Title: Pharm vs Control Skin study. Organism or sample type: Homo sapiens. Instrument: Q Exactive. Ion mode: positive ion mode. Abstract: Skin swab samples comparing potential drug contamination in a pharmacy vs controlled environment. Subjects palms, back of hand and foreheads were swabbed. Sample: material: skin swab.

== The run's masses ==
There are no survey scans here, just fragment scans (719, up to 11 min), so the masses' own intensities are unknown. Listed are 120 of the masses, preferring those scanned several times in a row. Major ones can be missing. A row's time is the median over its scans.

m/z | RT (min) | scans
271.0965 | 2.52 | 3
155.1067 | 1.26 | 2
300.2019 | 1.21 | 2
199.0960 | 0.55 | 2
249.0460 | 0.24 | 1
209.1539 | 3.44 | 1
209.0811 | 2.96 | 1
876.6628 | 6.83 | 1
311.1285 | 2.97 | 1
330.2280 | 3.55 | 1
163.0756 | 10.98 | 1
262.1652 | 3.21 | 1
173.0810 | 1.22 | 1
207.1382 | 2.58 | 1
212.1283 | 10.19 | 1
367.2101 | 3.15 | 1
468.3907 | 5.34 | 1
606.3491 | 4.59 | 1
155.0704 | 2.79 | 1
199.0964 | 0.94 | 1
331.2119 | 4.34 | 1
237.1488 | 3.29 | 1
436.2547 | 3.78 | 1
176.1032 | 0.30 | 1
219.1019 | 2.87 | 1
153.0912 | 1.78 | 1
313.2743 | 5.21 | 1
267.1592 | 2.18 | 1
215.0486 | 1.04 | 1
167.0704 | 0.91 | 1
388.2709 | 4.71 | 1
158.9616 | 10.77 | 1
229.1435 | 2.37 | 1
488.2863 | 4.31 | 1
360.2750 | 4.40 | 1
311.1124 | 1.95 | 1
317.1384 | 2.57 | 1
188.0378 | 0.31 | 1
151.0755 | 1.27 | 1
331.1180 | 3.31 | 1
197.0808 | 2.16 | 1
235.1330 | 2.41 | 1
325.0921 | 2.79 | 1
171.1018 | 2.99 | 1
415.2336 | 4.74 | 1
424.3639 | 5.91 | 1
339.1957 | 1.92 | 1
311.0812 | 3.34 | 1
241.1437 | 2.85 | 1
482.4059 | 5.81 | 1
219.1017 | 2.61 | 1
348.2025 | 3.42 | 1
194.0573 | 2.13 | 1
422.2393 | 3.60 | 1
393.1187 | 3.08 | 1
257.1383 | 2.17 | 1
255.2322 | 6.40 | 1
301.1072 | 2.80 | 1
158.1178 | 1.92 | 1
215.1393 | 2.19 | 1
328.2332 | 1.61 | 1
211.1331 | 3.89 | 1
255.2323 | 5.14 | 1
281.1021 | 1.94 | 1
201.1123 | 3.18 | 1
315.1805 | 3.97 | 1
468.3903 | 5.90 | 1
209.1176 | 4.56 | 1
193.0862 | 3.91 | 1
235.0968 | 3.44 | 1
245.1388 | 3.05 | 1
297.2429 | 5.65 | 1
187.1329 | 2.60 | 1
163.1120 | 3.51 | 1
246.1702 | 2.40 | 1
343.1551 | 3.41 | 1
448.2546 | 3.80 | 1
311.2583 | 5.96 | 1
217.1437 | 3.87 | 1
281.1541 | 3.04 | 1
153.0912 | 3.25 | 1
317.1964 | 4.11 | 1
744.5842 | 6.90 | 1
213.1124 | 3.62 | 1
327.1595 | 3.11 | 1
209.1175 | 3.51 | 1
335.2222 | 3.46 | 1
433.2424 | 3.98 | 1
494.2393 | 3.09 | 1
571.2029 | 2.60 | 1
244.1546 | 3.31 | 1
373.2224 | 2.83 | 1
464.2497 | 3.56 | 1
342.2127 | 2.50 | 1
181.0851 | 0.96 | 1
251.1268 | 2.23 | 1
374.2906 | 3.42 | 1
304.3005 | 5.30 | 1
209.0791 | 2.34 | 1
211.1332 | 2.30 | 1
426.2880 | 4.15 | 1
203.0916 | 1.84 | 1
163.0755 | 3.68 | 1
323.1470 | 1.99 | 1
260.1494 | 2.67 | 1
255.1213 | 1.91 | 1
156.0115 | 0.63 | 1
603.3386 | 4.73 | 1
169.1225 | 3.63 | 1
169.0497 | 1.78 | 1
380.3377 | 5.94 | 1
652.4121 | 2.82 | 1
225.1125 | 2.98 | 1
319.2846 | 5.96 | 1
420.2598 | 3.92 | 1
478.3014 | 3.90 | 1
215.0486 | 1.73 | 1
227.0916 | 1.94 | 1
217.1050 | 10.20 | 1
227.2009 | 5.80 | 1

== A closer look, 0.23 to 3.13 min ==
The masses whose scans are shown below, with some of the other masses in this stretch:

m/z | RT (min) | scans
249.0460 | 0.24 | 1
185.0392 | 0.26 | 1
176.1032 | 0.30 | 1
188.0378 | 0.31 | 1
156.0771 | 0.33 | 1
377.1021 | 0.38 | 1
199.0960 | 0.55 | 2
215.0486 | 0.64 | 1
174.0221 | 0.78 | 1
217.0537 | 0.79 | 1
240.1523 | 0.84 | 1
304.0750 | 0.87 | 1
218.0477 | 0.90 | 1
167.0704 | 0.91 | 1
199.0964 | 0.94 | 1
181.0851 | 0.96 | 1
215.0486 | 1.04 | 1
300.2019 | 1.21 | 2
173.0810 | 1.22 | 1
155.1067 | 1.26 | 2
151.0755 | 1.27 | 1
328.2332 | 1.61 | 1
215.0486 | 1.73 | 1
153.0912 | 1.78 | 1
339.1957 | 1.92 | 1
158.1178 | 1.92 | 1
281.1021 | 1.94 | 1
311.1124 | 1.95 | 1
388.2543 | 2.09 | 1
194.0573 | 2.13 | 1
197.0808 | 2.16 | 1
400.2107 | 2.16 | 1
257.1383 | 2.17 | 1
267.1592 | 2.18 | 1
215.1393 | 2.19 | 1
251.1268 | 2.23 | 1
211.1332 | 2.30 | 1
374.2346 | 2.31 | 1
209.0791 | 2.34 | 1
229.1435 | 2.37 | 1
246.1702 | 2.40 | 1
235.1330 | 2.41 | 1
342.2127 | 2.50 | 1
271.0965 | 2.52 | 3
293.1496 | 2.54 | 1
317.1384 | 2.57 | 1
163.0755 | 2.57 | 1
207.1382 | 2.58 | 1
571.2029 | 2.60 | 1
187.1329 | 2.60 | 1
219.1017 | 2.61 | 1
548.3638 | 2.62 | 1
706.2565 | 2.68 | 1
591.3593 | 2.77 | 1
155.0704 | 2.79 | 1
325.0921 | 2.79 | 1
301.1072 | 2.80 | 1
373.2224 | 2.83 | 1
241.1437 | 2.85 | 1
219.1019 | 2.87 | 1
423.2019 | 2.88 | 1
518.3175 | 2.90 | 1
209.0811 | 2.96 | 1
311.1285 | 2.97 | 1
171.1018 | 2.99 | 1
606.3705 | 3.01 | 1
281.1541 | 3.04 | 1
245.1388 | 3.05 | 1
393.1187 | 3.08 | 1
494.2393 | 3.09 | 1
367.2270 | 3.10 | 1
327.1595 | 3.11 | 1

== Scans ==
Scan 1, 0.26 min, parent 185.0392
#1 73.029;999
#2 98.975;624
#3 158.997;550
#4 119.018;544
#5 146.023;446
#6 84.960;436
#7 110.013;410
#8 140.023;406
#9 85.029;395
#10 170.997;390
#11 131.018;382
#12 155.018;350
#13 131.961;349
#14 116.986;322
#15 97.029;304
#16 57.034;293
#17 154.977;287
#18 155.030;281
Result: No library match. No formula scored well. Fragments with one fitting formula: 97.029 C5H5O2+, 85.029 C4H5O2+, 73.029 C3H5O2+, 57.034 C3H5O+.

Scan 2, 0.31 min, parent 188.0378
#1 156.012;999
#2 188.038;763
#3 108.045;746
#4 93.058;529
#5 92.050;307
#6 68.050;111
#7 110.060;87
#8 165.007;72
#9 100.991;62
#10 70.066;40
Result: C7H10NO3S+; most likely C7H9NO3S as [M+H]+. No structure assigned. (p = 1.00). Likely class: Benzene and substituted derivatives.
Chance of each structure for C7H9NO3S [M+H]+: methyl 4-aminobenzenesulfonate, COS(=O)(=O)c1ccc(N)cc1 (in silico) (0.24); other (0.76)
Fragment ions: m/z 68.050 C4H6N+; m/z 70.066 C4H8N+; m/z 92.050 C6H6N+ loss of CH4O3S; m/z 93.058 C6H7N+•; m/z 108.045 C6H6NO+ loss of CH4O2S; m/z 110.060 C6H8NO+ loss of CH2O2S; m/z 156.012 C6H6NO2S+ loss of CH4O; m/z 188.038 precursor

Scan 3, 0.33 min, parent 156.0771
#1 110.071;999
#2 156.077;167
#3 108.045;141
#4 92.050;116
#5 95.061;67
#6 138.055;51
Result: Best structure, with high confidence: histidine, NC(Cc1c[nH]cn1)C(=O)O (C6H9N3O2, [M+H]+). (p = 0.92). Likely class: Carboxylic acids and derivatives.
Chance of each structure for C6H9N3O2 [M+H]+: histidine, NC(Cc1c[nH]cn1)C(=O)O (0.92); other (0.08)
Fragment ions: m/z 95.061 C5H7N2+ loss of CH3NO2; m/z 110.071 C5H8N3+ histidine immonium; m/z 156.077 precursor

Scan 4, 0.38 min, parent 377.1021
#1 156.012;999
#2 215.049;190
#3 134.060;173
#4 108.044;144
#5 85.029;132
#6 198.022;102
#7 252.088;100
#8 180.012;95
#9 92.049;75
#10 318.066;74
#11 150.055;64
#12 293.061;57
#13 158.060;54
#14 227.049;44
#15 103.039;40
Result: Ion formula probably C14H21N2O8S+. (p = 0.58).
Chance of each structure for C14H20N2O8S [M+H]+: CC(=O)Nc1ccc(S(=O)(=O)NC2C(O)OC(CO)C(O)C2O)cc1 (0.21); other (0.79)
Fragment ions: m/z 85.029 C4H5O2+; m/z 92.049 C6H6N+; m/z 103.039 C4H7O3+; m/z 108.044 C6H6NO+; m/z 134.060 C8H8NO+; m/z 150.055 C8H8NO2+; m/z 156.012 C6H6NO2S+; m/z 158.060 C10H8NO+; m/z 180.012 C8H6NO2S+; m/z 198.022 C8H8NO3S+; m/z 215.049 C8H11N2O3S+; m/z 227.049 C9H11N2O3S+; m/z 252.088 C12H14NO5+; m/z 318.066 C12H16NO7S+ loss of C2H5NO

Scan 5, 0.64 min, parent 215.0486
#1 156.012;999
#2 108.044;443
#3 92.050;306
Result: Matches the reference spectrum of Sulfacetamide. Formula C8H10N2O3S, ion [M+H]+, structure CC(=O)NS(=O)(=O)c1ccc(N)cc1. Class: Benzenoids > Benzene and substituted derivatives.
Fragment ions: m/z 92.050 C6H6N+; m/z 108.044 C6H6NO+; m/z 156.012 C6H6NO2S+ loss of C2H5NO

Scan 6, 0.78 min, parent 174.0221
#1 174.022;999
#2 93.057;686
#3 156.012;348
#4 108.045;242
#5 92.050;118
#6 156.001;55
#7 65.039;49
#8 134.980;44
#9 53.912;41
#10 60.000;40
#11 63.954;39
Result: [M+H]+ of C6H7NO3S, probably Sulfanilic acid, Nc1ccc(S(=O)(=O)O)cc1. (p = 0.77).
Chance of each structure for C6H7NO3S [M+H]+: Sulfanilic acid, Nc1ccc(S(=O)(=O)O)cc1 (0.77); Metanilic acid, Nc1cccc(S(=O)(=O)O)c1 (0.05); other (0.18)
Fragment ions: m/z 65.039 C5H5+; m/z 92.050 C6H6N+ loss of H2O3S; m/z 93.057 C6H7N+•; m/z 108.045 C6H6NO+ loss of H2O2S; m/z 156.012 C6H6NO2S+ loss of H2O; m/z 174.022 precursor

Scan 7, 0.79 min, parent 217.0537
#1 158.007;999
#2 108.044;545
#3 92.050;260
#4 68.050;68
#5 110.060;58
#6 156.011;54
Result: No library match. No formula scored well.

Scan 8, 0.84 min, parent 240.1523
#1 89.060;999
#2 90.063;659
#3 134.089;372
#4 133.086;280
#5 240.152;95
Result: [M+H]+ of C10H22O6, probably pentaethylene glycol, OCCOCCOCCOCCOCCO. (p = 0.83) Likely class: Organooxygen compounds. What was isolated is the M+1 isotope of that ion.

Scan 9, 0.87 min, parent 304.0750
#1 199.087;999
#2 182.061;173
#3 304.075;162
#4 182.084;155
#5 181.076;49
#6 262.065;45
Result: Ion formula probably C14H14N3O3S+. (p = 0.58).
Chance of each structure for C14H13N3O3S [M+H]+: N-[4-(pyridin-3-ylmethylideneamino)phenyl]sulfonylacetamide, CC(=O)NS(=O)(=O)c1ccc(N=Cc2cccnc2)cc1 (0.13); other (0.87)
Fragment ions: m/z 181.076 C12H9N2+; m/z 182.084 C12H10N2+•; m/z 199.087 C12H11N2O+; m/z 262.065 C12H12N3O2S+ loss of C2H2O; m/z 304.075 precursor

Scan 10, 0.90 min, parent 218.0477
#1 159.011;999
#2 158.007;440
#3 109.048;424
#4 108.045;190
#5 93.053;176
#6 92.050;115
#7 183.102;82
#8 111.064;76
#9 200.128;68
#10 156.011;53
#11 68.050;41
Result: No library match. No formula scored well. Fragments with one fitting formula: 108.045 C6H6NO+, 92.050 C6H6N+.

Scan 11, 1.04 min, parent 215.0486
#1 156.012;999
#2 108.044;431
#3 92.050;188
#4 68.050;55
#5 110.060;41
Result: [M+H]+ of Sulfacetamide (C8H10N2O3S); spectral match. CC(=O)NS(=O)(=O)c1ccc(N)cc1. (Benzene and substituted derivatives).
Fragment ions: m/z 68.050 C4H6N+; m/z 92.050 C6H6N+; m/z 108.044 C6H6NO+; m/z 110.060 C6H8NO+; m/z 156.012 C6H6NO2S+ loss of C2H5NO

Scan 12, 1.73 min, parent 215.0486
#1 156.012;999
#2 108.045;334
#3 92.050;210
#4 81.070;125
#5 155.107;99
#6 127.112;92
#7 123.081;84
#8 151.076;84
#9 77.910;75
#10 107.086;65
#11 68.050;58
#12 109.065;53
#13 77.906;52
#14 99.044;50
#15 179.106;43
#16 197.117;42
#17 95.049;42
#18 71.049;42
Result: [M+H]+ of C8H10N2O3S, probably Sulfacetamide, CC(=O)NS(=O)(=O)c1ccc(N)cc1. (p = 0.78). Likely class: Benzene and substituted derivatives.
Chance of each structure for C8H10N2O3S [M+H]+: Sulfacetamide, CC(=O)NS(=O)(=O)c1ccc(N)cc1 (0.78); other (0.22)
Fragment ions: m/z 68.050 C4H6N+; m/z 71.049 C4H7O+; m/z 81.070 C6H9+; m/z 92.050 C6H6N+; m/z 95.049 C6H7O+; m/z 99.044 C5H7O2+; m/z 107.086 C8H11+; m/z 108.045 C6H6NO+; m/z 109.065 C7H9O+; m/z 123.081 C8H11O+ loss of N2O2S; m/z 156.012 C6H6NO2S+ loss of C2H5NO

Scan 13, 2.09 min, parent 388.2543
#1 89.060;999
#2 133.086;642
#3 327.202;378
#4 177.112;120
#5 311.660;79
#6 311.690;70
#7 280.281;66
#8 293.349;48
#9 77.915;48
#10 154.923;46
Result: [M+NH4]+ of C16H34O9, probably Octaethylene glycol, OCCOCCOCCOCCOCCOCCOCCOCCO. (p = 0.87). Likely class: Organooxygen compounds.
Chance of each structure for C16H34O9 [M+NH4]+: Octaethylene glycol, OCCOCCOCCOCCOCCOCCOCCOCCO (0.87); other (0.13)
Fragment ions: m/z 89.060 C4H9O2+; m/z 133.086 C6H13O3+; m/z 177.112 C8H17O4+; m/z 327.202 C14H31O8+ loss of C2H7NO

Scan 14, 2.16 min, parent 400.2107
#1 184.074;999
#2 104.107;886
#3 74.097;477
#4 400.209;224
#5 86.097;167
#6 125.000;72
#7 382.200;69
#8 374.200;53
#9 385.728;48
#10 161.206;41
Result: A weak lead: LPC 8:0;O, C16H34NO8P, [M+H]+. (p = 0.61).
Fragment ions: m/z 74.097 C4H12N+; m/z 86.097 C5H12N+; m/z 104.107 C5H14NO+; m/z 125.000 C2H6O4P+; m/z 184.074 C5H15NO4P+; m/z 382.200 C16H33NO7P+ loss of H2O; m/z 400.209 precursor

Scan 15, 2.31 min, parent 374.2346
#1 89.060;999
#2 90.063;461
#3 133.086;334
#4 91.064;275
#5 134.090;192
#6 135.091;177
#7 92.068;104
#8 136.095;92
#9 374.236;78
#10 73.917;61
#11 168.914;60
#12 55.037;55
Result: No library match. No formula scored well. Fragments with one fitting formula: 133.086 C6H13O3+, 89.060 C4H9O2+. Often a marker: 133.086 (polyethylene glycol unit), 89.060 (polyethylene glycol unit); isomers are possible.

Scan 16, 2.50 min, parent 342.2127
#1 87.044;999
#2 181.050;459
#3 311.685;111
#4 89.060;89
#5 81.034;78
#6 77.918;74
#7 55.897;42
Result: C14H32NO8+; most likely C14H28O8 as [M+NH4]+. No structure assigned. (p = 0.93).
Chance of each structure for C14H28O8 [M+NH4]+: formylmethyl hexaethylene glycol, O=CCOCCOCCOCCOCCOCCOCCO (0.15); other (0.85)
Fragment ions: m/z 81.034 C5H5O+; m/z 87.044 C4H7O2+; m/z 89.060 C4H9O2+; m/z 181.050 C9H9O4+

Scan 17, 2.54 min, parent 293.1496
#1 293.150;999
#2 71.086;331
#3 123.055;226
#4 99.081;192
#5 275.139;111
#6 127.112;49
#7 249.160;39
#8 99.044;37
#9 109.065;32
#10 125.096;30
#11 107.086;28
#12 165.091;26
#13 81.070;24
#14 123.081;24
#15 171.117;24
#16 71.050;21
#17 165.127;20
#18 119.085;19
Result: Ion formula probably C15H21N2O4+. (p = 0.87).
Fragment ions: m/z 71.050 C4H7O+; m/z 71.086 C5H11+; m/z 81.070 C6H9+; m/z 99.044 C5H7O2+; m/z 99.081 C6H11O+; m/z 107.086 C8H11+; m/z 109.065 C7H9O+; m/z 119.085 C9H11+; m/z 123.055 C6H7N2O+; m/z 123.081 C8H11O+; m/z 125.096 C8H13O+; m/z 127.112 C8H15O+; m/z 165.091 C10H13O2+; m/z 165.127 C11H17O+; m/z 171.117 C13H15+; m/z 249.160 C14H21N2O2+ loss of CO2; m/z 275.139 C15H19N2O3+ loss of H2O; m/z 293.150 precursor

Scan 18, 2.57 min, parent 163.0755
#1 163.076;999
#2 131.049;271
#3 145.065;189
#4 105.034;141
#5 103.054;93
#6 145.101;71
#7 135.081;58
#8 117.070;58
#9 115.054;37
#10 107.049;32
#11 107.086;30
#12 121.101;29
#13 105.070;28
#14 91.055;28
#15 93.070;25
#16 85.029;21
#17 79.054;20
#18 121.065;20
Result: C10H11O2+; most likely C10H10O2 as [M+H]+. No structure assigned. (p = 0.80).
Fragment ions: m/z 79.054 C6H7+ loss of C4H4O2; m/z 85.029 C4H5O2+ loss of C6H6; m/z 91.055 C7H7+ loss of C3H4O2; m/z 93.070 C7H9+ loss of C3H2O2; m/z 103.054 C8H7+ loss of C2H4O2; m/z 105.034 C7H5O+ loss of C3H6O; m/z 105.070 C8H9+ loss of C2H2O2; m/z 107.049 C7H7O+ loss of C3H4O; m/z 107.086 C8H11+ loss of C2O2; m/z 115.054 C9H7+ loss of CH4O2; m/z 117.070 C9H9+ loss of CH2O2; m/z 121.065 C8H9O+ loss of C2H2O; m/z 131.049 C9H7O+ loss of CH4O; m/z 135.081 C9H11O+ loss of CO; m/z 145.065 C10H9O+ loss of H2O; m/z 163.076 precursor

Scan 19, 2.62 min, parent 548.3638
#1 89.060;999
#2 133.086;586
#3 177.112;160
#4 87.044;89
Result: C24H54NO12+; most likely C24H50O12 as [M+NH4]+. No structure assigned. (p = 0.95). Likely class: Organooxygen compounds.
Chance of each structure for C24H50O12 [M+NH4]+: CCOCCOCCOCCOCCOCCOCCOCCOCCOCCOCCOCCO (in silico) (0.13); other (0.87)
Fragment ions: m/z 87.044 C4H7O2+; m/z 89.060 C4H9O2+; m/z 133.086 C6H13O3+; m/z 177.112 C8H17O4+

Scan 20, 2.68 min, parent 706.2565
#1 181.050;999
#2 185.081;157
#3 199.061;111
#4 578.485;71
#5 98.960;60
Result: C30H44NO18+; most likely C30H40O18 as [M+NH4]+. No structure assigned. (p = 0.75). Likely class: Tannins.
Fragment ions: m/z 181.050 C9H9O4+; m/z 185.081 C9H13O4+; m/z 199.061 C9H11O5+

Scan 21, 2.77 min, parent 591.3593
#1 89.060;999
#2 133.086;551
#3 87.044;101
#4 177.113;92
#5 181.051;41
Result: Neutral formula C26H54O14 ([M+H]+); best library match HO-PEG13-OH, SMILES OCCOCCOCCOCCOCCOCCOCCOCCOCCOCCOCCOCCOCCO.
Fragment ions: m/z 87.044 C4H7O2+; m/z 89.060 C4H9O2+; m/z 133.086 C6H13O3+; m/z 177.113 C8H17O4+

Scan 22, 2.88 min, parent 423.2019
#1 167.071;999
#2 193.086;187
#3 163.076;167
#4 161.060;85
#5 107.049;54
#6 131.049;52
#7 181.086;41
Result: Ion formula C22H31O8+; adduct and structure open. (p = 1.00). Likely class: Dibenzylbutane lignans.
Fragment ions: m/z 107.049 C7H7O+; m/z 131.049 C9H7O+; m/z 161.060 C10H9O2+; m/z 163.076 C10H11O2+; m/z 167.071 C9H11O3+; m/z 181.086 C10H13O3+; m/z 193.086 C11H13O3+

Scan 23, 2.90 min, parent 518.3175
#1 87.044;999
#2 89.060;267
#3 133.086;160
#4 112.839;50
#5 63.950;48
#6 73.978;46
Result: C22H48NO12+; most likely C22H44O12 as [M+NH4]+. No structure assigned. (p = 0.99). Likely class: Carboxylic acids and derivatives.
Chance of each structure for C22H44O12 [M+NH4]+: CC(=O)OCCOCCOCCOCCOCCOCCOCCOCCOCCOCCO (in silico) (0.21); COC(=O)CCOCCOCCOCCOCCOCCOCCOCCOCCOCCO (0.03); other (0.76)
Fragment ions: m/z 87.044 C4H7O2+; m/z 89.060 C4H9O2+; m/z 133.086 C6H13O3+

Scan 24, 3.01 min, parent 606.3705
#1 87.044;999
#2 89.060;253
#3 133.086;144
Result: C26H56NO14+; most likely C26H52O14 as [M+NH4]+. No structure assigned. (p = 1.00). Likely class: Carboxylic acids and derivatives.
Chance of each structure for C26H52O14 [M+NH4]+: CC(=O)OCCOCCOCCOCCOCCOCCOCCOCCOCCOCCOCCOCCO (in silico) (0.23); other (0.77)
Fragment ions: m/z 87.044 C4H7O2+; m/z 89.060 C4H9O2+; m/z 133.086 C6H13O3+

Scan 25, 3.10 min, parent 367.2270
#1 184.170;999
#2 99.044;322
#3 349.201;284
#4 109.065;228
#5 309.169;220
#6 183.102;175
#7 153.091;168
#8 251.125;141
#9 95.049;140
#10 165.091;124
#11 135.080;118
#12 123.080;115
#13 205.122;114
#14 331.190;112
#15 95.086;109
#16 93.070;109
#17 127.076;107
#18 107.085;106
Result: Ion formula probably C24H31O3+. The call may need more than this one scan. (p = 0.69).
Fragment ions: m/z 93.070 C7H9+; m/z 95.049 C6H7O+; m/z 95.086 C7H11+; m/z 99.044 C5H7O2+; m/z 107.085 C8H11+; m/z 109.065 C7H9O+; m/z 123.080 C8H11O+; m/z 127.076 C7H11O2+; m/z 135.080 C9H11O+; m/z 153.091 C9H13O2+; m/z 165.091 C10H13O2+; m/z 183.102 C10H15O3+; m/z 205.122 C13H17O2+

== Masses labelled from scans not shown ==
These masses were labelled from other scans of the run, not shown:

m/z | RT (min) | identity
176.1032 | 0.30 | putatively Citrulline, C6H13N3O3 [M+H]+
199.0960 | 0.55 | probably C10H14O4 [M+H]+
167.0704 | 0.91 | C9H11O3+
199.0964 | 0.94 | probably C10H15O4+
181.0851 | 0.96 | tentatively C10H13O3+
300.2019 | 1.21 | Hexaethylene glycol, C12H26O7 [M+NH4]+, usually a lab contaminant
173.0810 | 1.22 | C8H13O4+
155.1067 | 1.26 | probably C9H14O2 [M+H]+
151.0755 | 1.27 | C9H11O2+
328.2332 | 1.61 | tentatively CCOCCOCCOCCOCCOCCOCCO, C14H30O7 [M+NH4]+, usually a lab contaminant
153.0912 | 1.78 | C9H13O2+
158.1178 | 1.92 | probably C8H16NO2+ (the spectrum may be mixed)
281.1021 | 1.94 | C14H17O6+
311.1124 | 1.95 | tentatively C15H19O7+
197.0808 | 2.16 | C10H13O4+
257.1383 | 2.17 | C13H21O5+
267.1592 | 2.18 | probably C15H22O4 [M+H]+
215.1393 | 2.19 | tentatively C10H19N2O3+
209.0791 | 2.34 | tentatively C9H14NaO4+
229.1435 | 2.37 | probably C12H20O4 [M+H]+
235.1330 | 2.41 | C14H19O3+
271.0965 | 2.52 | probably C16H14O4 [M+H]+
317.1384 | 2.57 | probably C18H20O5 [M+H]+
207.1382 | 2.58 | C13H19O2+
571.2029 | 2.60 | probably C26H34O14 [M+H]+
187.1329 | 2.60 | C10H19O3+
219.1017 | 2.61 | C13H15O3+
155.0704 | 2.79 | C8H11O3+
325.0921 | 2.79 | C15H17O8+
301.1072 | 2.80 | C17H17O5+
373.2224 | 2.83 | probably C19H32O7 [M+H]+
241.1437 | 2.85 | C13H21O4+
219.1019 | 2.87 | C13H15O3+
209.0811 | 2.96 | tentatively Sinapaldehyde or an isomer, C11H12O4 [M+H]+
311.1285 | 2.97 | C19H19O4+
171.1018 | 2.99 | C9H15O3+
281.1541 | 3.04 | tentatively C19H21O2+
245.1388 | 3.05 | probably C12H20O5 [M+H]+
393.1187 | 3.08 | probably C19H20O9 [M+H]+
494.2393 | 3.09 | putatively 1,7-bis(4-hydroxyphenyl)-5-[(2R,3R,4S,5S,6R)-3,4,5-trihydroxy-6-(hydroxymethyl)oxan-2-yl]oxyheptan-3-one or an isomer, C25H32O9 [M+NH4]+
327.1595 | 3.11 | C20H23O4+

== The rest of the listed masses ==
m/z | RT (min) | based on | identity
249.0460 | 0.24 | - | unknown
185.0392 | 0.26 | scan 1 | unknown
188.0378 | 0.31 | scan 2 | probably C7H9NO3S [M+H]+
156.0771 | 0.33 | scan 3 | histidine, C6H9N3O2 [M+H]+
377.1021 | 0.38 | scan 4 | tentatively C14H21N2O8S+
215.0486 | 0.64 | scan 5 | putatively Sulfacetamide, C8H10N2O3S [M+H]+
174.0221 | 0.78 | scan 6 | likely Sulfanilic acid, C6H7NO3S [M+H]+, usually a lab contaminant
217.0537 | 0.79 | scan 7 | unknown
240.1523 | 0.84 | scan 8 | perhaps an isotope peak of C10H23O6+
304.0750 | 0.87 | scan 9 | tentatively C14H14N3O3S+
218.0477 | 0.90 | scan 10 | unknown
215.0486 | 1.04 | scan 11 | putatively Sulfacetamide, C8H10N2O3S [M+H]+
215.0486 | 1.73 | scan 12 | likely Sulfacetamide, C8H10N2O3S [M+H]+
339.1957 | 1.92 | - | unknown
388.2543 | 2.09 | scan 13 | likely Octaethylene glycol, C16H34O9 [M+NH4]+, usually a lab contaminant
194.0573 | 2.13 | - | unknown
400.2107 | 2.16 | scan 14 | tentatively LPC 8:0;O, C16H34NO8P [M+H]+
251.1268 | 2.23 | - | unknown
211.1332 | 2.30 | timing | probably [M+H-H2O]+ of the molecule that gives 229.1435 (C12H20O4)
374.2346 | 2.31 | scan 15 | unknown
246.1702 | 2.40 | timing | probably [M+NH4]+ of the molecule that gives 229.1435 (C12H20O4)
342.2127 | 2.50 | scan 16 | probably C14H28O8 [M+NH4]+
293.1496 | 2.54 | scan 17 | tentatively C15H21N2O4+
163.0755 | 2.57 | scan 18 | probably C10H10O2 [M+H]+
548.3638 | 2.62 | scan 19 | probably C24H50O12 [M+NH4]+, in a PEG-type series, so probably a contaminant
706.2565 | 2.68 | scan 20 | probably C30H40O18 [M+NH4]+
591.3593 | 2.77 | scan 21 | putatively HO-PEG13-OH, C26H54O14 [M+H]+, usually a lab contaminant
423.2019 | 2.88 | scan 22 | C22H31O8+
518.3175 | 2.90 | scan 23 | probably C22H44O12 [M+NH4]+
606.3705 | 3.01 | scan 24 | probably C26H52O14 [M+NH4]+
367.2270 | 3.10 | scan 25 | tentatively C24H31O3+

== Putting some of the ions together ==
- At 2.37 min, 3 masses probably come from one molecule, C12H20O4: 229.1435 [M+H]+, 246.1702 [M+NH4]+ and 211.1332 [M+H-H2O]+.